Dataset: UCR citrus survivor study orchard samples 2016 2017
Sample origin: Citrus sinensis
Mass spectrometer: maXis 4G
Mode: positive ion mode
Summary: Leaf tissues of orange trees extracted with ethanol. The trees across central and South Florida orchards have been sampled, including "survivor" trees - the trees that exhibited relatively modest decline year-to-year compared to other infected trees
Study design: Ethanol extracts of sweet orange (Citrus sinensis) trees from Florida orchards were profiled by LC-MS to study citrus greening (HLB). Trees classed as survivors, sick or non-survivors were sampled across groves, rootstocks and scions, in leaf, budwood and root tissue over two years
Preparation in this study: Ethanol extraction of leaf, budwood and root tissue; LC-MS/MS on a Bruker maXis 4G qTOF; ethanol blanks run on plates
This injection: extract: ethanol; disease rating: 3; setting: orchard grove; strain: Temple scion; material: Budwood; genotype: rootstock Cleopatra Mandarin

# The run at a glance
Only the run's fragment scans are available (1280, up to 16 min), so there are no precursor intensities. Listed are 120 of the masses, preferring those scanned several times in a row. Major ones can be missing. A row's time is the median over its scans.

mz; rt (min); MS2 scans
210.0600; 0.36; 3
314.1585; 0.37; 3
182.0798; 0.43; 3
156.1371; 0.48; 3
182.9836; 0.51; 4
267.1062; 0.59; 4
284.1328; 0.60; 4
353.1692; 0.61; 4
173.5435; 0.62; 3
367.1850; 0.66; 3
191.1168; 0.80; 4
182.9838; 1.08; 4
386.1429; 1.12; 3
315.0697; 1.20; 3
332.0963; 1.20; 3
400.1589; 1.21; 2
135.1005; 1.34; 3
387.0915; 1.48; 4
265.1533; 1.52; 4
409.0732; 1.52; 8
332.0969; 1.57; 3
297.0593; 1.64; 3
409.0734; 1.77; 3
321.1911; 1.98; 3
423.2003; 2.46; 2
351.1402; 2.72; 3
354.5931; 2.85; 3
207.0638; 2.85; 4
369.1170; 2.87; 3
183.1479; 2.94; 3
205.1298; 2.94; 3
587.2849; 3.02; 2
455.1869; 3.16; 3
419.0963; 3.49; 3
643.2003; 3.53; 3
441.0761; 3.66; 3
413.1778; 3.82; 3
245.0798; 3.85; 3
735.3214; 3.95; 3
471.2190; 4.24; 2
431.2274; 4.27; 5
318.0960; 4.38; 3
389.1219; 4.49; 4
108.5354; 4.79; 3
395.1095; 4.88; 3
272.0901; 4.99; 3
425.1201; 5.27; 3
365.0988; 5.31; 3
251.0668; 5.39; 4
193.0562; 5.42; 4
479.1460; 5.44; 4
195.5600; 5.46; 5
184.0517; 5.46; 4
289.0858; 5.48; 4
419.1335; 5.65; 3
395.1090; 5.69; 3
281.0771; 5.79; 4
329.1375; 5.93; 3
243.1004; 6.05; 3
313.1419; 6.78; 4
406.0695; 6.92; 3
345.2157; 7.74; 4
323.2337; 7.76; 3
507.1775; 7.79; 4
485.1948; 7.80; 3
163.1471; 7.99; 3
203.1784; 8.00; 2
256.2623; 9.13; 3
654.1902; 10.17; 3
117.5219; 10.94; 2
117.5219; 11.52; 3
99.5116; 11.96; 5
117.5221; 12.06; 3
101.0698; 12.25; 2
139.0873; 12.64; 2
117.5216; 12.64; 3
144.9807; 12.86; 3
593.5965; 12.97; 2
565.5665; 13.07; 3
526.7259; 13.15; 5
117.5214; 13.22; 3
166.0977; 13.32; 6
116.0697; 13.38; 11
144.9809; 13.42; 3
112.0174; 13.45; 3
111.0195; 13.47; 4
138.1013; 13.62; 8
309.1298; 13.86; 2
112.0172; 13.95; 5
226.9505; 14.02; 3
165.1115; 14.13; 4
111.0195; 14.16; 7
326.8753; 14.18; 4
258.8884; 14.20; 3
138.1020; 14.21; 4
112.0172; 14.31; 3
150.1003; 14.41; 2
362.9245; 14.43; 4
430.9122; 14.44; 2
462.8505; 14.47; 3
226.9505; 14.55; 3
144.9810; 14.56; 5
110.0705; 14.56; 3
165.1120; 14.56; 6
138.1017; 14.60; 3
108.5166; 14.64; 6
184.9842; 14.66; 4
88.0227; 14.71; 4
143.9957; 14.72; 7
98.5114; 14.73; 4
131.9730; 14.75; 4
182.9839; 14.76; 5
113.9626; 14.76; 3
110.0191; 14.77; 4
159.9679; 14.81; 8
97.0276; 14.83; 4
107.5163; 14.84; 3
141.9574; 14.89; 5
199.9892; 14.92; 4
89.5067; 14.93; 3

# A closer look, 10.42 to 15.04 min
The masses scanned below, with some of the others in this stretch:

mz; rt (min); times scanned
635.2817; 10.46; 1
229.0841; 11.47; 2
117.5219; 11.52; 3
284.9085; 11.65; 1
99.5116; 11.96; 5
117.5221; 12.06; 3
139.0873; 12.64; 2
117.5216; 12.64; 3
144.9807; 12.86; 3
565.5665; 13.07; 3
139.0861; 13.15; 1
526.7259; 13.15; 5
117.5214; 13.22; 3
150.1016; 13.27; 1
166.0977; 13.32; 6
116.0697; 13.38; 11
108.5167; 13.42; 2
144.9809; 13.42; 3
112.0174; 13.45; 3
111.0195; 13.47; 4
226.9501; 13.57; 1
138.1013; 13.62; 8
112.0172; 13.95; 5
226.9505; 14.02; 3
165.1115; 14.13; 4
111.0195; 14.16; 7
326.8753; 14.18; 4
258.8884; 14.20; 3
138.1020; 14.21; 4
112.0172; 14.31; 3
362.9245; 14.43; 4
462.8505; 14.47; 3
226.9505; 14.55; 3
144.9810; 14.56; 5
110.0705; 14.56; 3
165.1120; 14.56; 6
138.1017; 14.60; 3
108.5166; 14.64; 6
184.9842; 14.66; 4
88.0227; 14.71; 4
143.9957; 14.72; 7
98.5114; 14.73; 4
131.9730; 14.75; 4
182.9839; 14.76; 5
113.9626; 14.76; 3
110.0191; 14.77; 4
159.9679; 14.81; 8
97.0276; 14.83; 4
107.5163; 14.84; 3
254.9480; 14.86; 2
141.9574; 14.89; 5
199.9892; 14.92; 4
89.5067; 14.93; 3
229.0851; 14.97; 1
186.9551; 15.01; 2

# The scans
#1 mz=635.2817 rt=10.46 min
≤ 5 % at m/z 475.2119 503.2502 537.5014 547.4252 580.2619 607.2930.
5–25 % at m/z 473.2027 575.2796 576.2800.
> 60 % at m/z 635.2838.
Likely formula C37H38N4O6 ([M+H]+, ion C37H39N4O6+). A better scan would help confirm this. Confidence 0.77.
Peak assignments: m/z 635.2838 precursor; m/z 607.2930 C36H39N4O5+; m/z 576.2800 C36H38N3O4+; m/z 503.2502 C30H35N2O5+

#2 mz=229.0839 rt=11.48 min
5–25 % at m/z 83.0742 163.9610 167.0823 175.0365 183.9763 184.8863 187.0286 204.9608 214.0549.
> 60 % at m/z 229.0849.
Composition C14H13O3+; not identified further. A better scan would help confirm this.

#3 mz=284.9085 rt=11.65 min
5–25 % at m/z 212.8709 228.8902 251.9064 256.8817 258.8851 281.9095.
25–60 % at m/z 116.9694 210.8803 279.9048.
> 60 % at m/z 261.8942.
Likely inorganic or metal-containing ion. A better scan would help confirm this. Confidence 0.55.

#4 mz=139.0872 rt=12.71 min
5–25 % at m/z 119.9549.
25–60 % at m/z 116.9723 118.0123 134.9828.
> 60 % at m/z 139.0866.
Best ion formula, uncertain: C7H11N2O+. A better scan would help confirm this.

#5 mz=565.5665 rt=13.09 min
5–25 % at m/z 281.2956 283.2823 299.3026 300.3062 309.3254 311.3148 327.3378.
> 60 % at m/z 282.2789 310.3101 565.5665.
[M+H]+ of C36H72N2O2; probably N-[2-(hexadecanoylamino)ethyl]octadecanamide, CCCCCCCCCCCCCCCCCC(=O)NCCNC(=O)CCCCCCCCCCCCCCC or a near isomer. Confidence 0.73.
Peak assignments: m/z 565.5665 precursor; m/z 327.3378 C20H43N2O+; m/z 310.3101 C20H40NO+; m/z 309.3254 C20H41N2+; m/z 299.3026 C18H39N2O+; m/z 282.2789 C18H36NO+; m/z 281.2956 C18H37N2+

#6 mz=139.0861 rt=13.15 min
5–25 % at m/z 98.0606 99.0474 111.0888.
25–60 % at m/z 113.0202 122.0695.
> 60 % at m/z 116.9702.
Best ion formula, uncertain: C7H11N2O+. A better scan would help confirm this.

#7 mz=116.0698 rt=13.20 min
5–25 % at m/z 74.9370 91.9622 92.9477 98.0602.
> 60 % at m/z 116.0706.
Best ion formula, uncertain: C5H10NO2+. A better scan would help confirm this.

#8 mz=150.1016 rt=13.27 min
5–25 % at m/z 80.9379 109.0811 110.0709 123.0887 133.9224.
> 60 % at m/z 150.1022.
Best ion formula, uncertain: C8H12N3+. A better scan would help confirm this.

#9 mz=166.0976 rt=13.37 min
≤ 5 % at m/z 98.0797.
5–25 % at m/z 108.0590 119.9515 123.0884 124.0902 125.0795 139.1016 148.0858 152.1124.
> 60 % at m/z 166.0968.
Composition C8H12N3O+; not identified further. A better scan would help confirm this.

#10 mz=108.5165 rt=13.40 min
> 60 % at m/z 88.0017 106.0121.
Likely inorganic or metal-containing ion. A better scan would help confirm this. Confidence 0.71.

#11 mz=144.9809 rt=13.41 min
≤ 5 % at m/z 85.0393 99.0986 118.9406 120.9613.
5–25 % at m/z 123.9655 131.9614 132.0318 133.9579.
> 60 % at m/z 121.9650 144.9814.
Likely inorganic or metal-containing ion. Confidence 0.80.

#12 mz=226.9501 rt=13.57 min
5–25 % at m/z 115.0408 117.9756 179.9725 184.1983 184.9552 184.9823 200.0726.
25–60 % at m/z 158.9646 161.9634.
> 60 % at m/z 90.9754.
Likely salt cluster ion. A better scan would help confirm this. Confidence 0.76.

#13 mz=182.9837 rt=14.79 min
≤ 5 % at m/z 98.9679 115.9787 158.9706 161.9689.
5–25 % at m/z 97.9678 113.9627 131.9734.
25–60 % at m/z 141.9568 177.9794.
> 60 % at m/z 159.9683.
Likely inorganic or metal-containing ion. Confidence 0.80.

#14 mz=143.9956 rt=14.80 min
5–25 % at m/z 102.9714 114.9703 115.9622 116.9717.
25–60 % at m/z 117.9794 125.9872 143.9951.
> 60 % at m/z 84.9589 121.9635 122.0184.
Likely inorganic or metal-containing ion. Confidence 0.80.

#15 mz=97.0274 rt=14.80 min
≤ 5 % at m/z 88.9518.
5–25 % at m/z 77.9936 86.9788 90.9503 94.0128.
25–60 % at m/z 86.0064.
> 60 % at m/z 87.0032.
Best ion formula, uncertain: C5H5O2+. A better scan would help confirm this.

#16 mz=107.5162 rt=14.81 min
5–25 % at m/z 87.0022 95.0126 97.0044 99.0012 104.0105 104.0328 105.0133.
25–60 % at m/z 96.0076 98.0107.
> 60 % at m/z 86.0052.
Unassigned.

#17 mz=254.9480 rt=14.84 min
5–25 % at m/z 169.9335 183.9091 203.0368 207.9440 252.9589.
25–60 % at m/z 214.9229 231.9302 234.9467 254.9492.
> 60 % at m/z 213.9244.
Best ion formula, uncertain: C7H6Cl3N2O2+. A better scan would help confirm this. Much of the strong signal is not assigned to this ion.

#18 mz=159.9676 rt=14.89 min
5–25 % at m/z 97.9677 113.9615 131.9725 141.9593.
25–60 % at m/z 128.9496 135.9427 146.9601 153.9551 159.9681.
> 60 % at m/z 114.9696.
Likely inorganic or metal-containing ion. Confidence 0.80.

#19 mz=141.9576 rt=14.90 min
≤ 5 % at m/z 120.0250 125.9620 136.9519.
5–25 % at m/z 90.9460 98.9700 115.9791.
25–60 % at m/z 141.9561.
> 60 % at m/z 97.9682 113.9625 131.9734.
Likely inorganic or metal-containing ion. Confidence 0.80.

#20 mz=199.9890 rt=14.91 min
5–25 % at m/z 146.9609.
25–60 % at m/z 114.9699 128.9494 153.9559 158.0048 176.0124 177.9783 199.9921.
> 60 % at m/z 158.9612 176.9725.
Likely inorganic or metal-containing ion. Confidence 0.80.

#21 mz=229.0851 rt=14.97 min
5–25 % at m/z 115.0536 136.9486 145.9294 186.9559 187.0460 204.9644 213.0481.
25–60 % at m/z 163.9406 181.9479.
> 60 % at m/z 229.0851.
Composition C14H13O3+; not identified further. A better scan would help confirm this.

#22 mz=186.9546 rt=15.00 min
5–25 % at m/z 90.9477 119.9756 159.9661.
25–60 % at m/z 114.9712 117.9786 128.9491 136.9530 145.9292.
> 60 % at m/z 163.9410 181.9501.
Likely inorganic or metal-containing ion. Confidence 0.80.

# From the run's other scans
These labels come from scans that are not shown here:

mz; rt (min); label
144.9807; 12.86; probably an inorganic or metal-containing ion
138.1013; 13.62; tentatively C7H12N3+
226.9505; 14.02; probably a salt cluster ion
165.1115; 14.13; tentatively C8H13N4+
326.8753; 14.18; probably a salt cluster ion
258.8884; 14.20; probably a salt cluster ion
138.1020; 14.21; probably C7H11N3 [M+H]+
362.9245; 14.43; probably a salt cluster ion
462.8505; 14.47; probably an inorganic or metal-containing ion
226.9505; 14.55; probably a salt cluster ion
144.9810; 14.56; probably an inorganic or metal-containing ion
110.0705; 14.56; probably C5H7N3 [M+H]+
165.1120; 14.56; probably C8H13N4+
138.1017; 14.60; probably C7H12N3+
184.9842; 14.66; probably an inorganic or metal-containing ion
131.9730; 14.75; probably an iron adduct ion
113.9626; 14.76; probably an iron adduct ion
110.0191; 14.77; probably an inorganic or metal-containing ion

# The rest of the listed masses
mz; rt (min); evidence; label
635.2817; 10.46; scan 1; probably C37H38N4O6 [M+H]+
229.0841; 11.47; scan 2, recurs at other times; probably C14H13O3+ (perhaps background, or a peak's tail)
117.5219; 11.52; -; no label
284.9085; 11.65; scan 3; probably an inorganic or metal-containing ion
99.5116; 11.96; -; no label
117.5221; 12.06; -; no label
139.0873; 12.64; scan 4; tentatively C7H11N2O+
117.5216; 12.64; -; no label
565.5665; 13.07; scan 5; likely N-[2-(hexadecanoylamino)ethyl]octadecanamide or an isomer, C36H72N2O2 [M+H]+, usually a lab contaminant
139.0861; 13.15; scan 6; tentatively C7H11N2O+
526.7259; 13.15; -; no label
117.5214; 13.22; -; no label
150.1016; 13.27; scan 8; tentatively C8H12N3+
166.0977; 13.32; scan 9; probably C8H12N3O+
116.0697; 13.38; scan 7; tentatively C5H10NO2+
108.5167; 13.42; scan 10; probably an inorganic or metal-containing ion
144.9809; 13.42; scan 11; probably an inorganic or metal-containing ion
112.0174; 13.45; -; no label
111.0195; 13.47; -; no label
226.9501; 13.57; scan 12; probably a salt cluster ion
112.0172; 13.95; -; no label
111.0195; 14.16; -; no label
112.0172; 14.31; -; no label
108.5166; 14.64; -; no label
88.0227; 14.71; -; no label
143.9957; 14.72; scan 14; probably an inorganic or metal-containing ion
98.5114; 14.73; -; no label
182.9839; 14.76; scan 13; probably an inorganic or metal-containing ion
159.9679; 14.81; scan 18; probably an inorganic or metal-containing ion
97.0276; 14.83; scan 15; tentatively C5H5O2+
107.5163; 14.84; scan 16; no label
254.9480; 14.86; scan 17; tentatively C7H6Cl3N2O2+ (the spectrum may be mixed)
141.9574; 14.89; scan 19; probably an inorganic or metal-containing ion
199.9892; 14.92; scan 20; probably an inorganic or metal-containing ion
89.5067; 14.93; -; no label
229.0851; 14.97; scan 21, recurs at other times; probably C14H13O3+ (perhaps background, or a peak's tail)
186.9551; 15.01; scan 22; probably an inorganic or metal-containing ion